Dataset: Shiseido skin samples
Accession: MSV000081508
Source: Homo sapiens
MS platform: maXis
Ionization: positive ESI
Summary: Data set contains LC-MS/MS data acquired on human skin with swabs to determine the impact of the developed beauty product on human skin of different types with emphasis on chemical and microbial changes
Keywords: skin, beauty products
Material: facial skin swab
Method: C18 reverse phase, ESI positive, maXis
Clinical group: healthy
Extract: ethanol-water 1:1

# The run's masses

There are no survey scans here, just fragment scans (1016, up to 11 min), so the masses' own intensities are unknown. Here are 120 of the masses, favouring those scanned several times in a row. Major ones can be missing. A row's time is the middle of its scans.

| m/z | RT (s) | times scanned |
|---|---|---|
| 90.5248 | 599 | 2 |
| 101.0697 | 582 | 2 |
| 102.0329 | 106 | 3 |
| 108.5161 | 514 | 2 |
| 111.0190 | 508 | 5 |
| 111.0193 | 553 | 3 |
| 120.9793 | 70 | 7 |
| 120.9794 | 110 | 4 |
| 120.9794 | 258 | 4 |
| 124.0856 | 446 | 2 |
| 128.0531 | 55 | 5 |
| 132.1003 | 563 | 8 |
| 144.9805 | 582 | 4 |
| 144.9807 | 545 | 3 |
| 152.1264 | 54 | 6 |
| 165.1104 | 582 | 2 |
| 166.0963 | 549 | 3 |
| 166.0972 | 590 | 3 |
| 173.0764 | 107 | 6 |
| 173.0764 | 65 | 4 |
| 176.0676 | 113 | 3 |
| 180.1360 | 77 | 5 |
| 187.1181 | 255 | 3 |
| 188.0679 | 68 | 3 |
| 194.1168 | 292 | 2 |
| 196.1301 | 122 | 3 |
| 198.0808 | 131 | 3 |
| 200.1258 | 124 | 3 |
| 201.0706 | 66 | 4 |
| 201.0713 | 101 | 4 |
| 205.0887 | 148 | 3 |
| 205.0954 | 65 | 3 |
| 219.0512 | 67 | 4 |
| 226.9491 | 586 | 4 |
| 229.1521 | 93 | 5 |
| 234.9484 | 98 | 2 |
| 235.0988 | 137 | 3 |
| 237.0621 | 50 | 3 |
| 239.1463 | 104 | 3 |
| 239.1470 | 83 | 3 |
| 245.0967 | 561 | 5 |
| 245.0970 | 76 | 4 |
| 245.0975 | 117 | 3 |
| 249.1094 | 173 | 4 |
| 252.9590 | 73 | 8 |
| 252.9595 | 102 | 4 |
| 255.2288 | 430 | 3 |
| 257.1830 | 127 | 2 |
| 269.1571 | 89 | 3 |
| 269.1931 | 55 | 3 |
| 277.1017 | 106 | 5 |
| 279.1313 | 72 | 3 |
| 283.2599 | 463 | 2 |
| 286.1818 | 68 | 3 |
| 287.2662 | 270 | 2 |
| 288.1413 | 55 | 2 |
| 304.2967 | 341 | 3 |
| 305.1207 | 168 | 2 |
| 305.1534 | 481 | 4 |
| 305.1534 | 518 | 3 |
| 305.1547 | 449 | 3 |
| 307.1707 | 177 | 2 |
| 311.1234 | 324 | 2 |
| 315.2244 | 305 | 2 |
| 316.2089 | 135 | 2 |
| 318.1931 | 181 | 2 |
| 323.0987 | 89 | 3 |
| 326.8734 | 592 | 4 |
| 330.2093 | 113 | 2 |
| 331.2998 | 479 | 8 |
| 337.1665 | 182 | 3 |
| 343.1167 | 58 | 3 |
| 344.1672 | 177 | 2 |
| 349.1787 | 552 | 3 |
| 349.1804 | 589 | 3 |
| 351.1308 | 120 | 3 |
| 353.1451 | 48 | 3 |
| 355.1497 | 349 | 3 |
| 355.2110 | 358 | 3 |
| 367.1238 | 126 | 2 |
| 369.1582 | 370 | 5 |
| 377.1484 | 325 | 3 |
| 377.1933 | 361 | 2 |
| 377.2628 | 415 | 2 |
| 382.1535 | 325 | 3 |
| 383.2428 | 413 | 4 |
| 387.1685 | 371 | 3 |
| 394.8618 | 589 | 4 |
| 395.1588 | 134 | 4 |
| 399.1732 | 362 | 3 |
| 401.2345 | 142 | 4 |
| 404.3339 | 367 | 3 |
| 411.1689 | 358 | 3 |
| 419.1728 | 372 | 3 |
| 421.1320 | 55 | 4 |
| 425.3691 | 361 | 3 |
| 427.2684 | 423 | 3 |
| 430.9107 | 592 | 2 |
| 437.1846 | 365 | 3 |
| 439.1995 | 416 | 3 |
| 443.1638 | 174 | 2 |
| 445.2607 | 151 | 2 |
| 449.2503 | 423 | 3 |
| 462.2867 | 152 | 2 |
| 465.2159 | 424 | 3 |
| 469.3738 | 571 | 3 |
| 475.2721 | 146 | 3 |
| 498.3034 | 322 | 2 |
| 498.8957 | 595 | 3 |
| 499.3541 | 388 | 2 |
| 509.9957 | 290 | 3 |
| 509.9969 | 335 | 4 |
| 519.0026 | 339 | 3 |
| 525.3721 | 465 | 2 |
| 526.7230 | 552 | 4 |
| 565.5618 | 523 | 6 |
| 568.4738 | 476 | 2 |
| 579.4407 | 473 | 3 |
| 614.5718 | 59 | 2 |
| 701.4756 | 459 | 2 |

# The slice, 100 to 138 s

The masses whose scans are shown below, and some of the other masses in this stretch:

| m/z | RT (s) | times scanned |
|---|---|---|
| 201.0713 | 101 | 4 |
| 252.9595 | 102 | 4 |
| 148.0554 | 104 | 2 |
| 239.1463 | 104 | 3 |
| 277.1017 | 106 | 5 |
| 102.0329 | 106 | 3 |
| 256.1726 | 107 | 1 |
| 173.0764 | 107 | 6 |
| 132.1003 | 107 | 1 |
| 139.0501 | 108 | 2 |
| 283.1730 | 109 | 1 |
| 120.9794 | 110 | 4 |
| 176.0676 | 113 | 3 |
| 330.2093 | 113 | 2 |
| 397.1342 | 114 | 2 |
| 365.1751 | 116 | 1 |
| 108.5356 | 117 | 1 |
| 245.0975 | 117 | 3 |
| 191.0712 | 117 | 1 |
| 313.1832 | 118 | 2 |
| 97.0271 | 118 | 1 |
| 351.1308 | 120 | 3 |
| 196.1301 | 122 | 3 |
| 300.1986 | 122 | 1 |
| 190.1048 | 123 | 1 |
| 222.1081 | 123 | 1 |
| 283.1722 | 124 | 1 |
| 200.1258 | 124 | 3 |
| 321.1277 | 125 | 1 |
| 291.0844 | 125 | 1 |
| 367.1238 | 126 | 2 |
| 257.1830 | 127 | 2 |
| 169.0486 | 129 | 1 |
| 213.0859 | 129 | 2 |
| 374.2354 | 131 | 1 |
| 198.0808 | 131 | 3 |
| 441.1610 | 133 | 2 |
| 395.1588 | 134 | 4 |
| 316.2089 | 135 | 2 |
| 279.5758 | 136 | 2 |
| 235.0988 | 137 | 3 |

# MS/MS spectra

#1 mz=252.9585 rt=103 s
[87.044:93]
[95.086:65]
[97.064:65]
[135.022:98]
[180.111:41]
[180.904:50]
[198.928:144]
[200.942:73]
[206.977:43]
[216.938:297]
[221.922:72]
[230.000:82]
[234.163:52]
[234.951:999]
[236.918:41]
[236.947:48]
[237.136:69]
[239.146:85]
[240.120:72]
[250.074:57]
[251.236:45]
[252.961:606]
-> Reads as inorganic or metal-containing ion.

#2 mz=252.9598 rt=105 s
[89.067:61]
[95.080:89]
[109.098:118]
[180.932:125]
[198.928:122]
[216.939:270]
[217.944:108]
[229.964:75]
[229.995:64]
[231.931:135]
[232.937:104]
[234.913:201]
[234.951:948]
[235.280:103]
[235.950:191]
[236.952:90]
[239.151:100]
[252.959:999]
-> Reads as inorganic or metal-containing ion.

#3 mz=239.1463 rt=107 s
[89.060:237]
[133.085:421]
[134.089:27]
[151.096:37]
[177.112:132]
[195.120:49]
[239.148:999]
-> Likely pentaethylene glycol, OCCOCCOCCOCCOCCO (C10H22O6, [M+H]+). Likely class: Organooxygen compounds.
Assigned peaks:
  89.060 C4H9O2+ (C6H14O4 lost)
  133.085 C6H13O3+ (C4H10O3 lost)
  151.096 C6H15O4+ (C4H8O2 lost)
  177.112 C8H17O4+ (C2H6O2 lost)
  239.148 precursor
Chance of each structure for C10H22O6 [M+H]+:
  pentaethylene glycol, OCCOCCOCCOCCOCCO: 0.87
  none of these: 0.13

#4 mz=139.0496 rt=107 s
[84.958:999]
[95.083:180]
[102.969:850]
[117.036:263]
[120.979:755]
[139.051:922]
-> Reads as inorganic or metal-containing ion.

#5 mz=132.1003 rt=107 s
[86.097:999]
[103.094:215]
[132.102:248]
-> Likely formula C6H13NO2 ([M+H]+, ion C6H14NO2+). This scan alone may not settle the call.
Assigned peaks:
  86.097 C5H12N+ (CH2O2 lost)
  132.102 precursor
Chance of each structure for C6H13NO2 [M+H]+:
  Isoleucine, CCC(C)C(N)C(=O)O: 0.24
  Leucine, CC(C)CC(N)C(=O)O: 0.04
  CCOC(=O)CC(C)N: 0.03
  none of these: 0.69

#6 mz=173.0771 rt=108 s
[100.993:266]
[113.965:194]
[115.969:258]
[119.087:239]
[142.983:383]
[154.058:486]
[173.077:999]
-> Best ion formula, uncertain: C6H14NaO4+. Another ion of the same compound would help confirm this. Much of the strong signal is not assigned to this ion.

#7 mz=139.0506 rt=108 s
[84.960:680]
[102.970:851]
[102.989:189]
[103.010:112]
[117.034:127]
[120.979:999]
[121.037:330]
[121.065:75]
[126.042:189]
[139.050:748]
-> Reads as inorganic or metal-containing ion.

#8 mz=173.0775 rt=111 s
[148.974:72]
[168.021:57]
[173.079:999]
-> Best ion formula, uncertain: C6H14NaO4+. Another ion of the same compound would help confirm this.

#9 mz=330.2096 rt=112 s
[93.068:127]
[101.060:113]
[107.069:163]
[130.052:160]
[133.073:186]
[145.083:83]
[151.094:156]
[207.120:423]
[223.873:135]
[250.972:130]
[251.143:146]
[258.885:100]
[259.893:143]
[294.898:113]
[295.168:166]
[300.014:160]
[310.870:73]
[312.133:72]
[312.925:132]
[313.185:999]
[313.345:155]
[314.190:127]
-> Neutral losses: NH3 to 313.185. By mass alone: 107.069 C4H11O3+. No confident formula. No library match.

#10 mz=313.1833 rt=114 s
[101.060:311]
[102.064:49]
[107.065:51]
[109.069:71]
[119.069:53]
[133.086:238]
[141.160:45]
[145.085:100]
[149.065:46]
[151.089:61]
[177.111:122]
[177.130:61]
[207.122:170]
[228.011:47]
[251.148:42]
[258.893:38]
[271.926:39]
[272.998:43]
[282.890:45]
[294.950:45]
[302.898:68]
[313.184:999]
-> Likely formula C13H28O8 ([M+H]+, ion C13H29O8+). Likely class: Glycerolipids. This scan alone may not settle the call.
Assigned peaks:
  101.060 C5H9O2+
  119.069 C5H11O3+ (C8H18O5 lost)
  133.086 C6H13O3+ (C7H16O5 lost)
  145.085 C7H13O3+
  177.111 C8H17O4+ (C5H12O4 lost)
  207.122 C9H19O5+ (C4H10O3 lost)
  251.148 C11H23O6+ (C2H6O2 lost)
  313.184 precursor
Chance of each structure for C13H28O8 [M+H]+:
  OCCOCCOCCOCC(O)COCCOCCO (in silico): 0.08
  pentaerythritol ethoxylate (3/4 EO/OH), OCCOCC(COCCO)(COCCO)COCCO: 0.05
  none of these: 0.87

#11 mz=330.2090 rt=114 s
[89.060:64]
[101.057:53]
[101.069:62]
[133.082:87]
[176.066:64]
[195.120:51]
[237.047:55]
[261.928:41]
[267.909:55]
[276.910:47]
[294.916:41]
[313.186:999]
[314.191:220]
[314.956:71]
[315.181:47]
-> Appears at about the same time as scan 10, and the two masses fit one molecule, C13H28O8, as [M+H]+ there and [M+NH4]+ here. Going by this scan only: By mass alone: 89.060 C4H9O2+. Ranked ion formulas (unconfirmed): C17H32NO3S+ 0.35. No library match.

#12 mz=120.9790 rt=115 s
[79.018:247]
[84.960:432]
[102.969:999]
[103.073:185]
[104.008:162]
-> Reads as inorganic or metal-containing ion. This scan alone may not settle the call.

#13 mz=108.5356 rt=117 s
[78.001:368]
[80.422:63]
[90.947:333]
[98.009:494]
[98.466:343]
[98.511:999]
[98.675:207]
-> Reads as inorganic or metal-containing ion. This scan alone may not settle the call.

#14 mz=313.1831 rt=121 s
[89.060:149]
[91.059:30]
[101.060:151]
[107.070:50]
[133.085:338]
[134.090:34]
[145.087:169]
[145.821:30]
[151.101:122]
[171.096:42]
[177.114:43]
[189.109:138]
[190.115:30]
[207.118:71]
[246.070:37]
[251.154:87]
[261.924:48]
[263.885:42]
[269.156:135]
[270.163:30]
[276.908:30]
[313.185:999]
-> Likely formula C13H28O8 ([M+H]+, ion C13H29O8+). This scan alone may not settle the call.
Assigned peaks:
  89.060 C4H9O2+
  101.060 C5H9O2+
  107.070 C4H11O3+
  133.085 C6H13O3+ (C7H16O5 lost)
  145.087 C7H13O3+
  177.114 C8H17O4+ (C5H12O4 lost)
  313.185 precursor

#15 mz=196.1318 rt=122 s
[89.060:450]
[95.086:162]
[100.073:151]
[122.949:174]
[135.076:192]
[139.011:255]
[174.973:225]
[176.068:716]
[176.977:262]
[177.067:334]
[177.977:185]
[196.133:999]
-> By mass alone: 95.086 C7H11+, 89.060 C4H9O2+. No confident formula. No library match.

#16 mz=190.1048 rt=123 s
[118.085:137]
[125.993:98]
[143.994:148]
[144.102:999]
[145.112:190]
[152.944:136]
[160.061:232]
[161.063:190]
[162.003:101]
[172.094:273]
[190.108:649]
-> Neutral losses: H2O to 172.094. By mass alone: 118.085 C5H12NO2+. No confident formula. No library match.

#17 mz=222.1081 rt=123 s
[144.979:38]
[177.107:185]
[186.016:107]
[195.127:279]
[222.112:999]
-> Ion formula C10H17NNaO3+; adduct and structure open. Another ion of the same compound would help confirm this.

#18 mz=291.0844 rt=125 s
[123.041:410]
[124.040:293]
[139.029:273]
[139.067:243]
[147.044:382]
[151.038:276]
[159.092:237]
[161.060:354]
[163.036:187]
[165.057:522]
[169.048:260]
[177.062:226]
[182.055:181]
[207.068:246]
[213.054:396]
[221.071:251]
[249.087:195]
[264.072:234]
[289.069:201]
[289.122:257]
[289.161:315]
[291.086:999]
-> Ion formula C15H15O6+; adduct and structure open. This scan alone may not settle the call.

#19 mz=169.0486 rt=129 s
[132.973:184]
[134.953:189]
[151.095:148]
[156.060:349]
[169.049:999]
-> Best ion formula, uncertain: C8H9O4+. This scan alone may not settle the call.

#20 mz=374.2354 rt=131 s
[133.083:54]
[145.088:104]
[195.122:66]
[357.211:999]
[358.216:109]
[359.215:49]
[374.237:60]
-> Likely formula C15H32O9 ([M+NH4]+, ion C15H36NO9+). This scan alone may not settle the call.
Assigned peaks:
  195.122 C8H19O5+ (C7H17NO4 lost)
  357.211 C15H33O9+ (NH3 lost)
  374.237 precursor
Chance of each structure for C15H32O9 [M+NH4]+:
  OCCOCCOCCOCCOCC(O)COCCOCCO (in silico): 0.05
  1,3-bis[2-[2-(2-hydroxyethoxy)ethoxy]ethoxy]propan-2-ol, OCCOCCOCCOCC(O)COCCOCCOCCO: 0.05
  OCCOCCOCCOCCOCCOCC(O)COCCO (in silico): 0.03
  none of these: 0.87

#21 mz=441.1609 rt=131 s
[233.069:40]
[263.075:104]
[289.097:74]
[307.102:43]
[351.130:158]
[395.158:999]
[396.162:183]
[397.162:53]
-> Neutral losses: CH2O2 to 395.158. Ranked ion formulas (unconfirmed): C22H25N4O4S+ 0.12. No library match.

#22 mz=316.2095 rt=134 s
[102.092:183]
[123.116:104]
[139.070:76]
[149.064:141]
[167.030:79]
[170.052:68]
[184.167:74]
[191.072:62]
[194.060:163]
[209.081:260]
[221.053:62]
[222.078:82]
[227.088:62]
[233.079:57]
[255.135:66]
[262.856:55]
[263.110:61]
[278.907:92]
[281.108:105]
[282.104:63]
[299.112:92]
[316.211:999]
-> Best ion formula, uncertain: C16H30NO5+. This scan alone may not settle the call.

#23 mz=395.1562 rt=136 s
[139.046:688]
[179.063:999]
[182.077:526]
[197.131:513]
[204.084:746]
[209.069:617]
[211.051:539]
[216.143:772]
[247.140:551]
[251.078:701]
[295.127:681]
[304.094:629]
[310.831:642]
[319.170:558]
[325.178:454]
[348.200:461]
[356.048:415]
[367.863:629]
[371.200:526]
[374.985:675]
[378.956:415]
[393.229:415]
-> Neutral losses: C3H9NO2 to 304.094. No confident formula. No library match.

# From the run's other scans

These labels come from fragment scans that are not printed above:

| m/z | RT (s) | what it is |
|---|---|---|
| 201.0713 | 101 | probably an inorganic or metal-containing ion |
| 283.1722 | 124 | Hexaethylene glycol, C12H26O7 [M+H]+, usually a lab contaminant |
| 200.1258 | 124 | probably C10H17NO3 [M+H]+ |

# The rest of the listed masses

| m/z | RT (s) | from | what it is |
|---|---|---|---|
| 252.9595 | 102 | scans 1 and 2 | probably an inorganic or metal-containing ion |
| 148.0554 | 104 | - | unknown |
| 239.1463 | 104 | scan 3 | likely pentaethylene glycol, C10H22O6 [M+H]+, usually a lab contaminant |
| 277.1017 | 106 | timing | probably [M+K]+ of the molecule that gives 239.1463 (likely pentaethylene glycol), usually a lab contaminant |
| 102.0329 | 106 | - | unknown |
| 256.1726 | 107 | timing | probably [M+NH4]+ of the molecule that gives 239.1463 (likely pentaethylene glycol), usually a lab contaminant |
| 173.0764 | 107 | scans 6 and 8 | tentatively C6H14NaO4+ (the spectrum may be mixed) |
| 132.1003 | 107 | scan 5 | probably C6H13NO2 [M+H]+ |
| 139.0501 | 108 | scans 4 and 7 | probably an inorganic or metal-containing ion |
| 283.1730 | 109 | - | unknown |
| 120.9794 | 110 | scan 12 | probably an inorganic or metal-containing ion |
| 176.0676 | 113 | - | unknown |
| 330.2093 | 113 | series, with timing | probably [M+NH4]+ of the molecule that gives 313.1832 (C13H28O8) |
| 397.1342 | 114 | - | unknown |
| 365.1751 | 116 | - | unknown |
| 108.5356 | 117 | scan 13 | probably an inorganic or metal-containing ion |
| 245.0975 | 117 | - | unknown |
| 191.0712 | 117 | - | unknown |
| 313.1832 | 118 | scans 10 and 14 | probably C13H28O8 [M+H]+ |
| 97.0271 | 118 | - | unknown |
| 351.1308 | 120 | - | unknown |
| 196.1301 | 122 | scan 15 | unknown |
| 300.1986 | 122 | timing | probably [M+NH4]+ of the molecule that gives 283.1722 (Hexaethylene glycol), usually a lab contaminant |
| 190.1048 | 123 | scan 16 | unknown |
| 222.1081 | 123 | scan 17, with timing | probably [M+Na]+ of the molecule that gives 200.1258 (C10H17NO3) |
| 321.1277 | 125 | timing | probably [M+K]+ of the molecule that gives 283.1722 (Hexaethylene glycol), usually a lab contaminant |
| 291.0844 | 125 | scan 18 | probably C15H15O6+ |
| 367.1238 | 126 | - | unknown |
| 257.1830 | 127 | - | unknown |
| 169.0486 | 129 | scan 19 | tentatively C8H9O4+ |
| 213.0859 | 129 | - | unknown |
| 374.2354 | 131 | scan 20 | probably C15H32O9 [M+NH4]+, in a PEG-type series, so probably a contaminant |
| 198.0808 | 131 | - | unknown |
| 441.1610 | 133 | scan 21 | unknown |
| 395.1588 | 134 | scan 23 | unknown |
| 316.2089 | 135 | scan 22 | tentatively C16H30NO5+ |
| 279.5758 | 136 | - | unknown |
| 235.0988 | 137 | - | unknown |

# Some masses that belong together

- At 104 s, 3 masses probably come from one molecule, likely pentaethylene glycol (C10H22O6), usually a lab contaminant: 239.1463 [M+H]+, 256.1726 [M+NH4]+ and 277.1017 [M+K]+.
- At 118 s, 2 masses probably come from one molecule, C13H28O8: 313.1832 [M+H]+ and 330.2093 [M+NH4]+.
- At 124 s, 3 masses probably come from one molecule, Hexaethylene glycol (C12H26O7), usually a lab contaminant: 283.1722 [M+H]+, 300.1986 [M+NH4]+ and 321.1277 [M+K]+.
- At 124 s, 2 masses probably come from one molecule, C10H17NO3: 200.1258 [M+H]+ and 222.1081 [M+Na]+.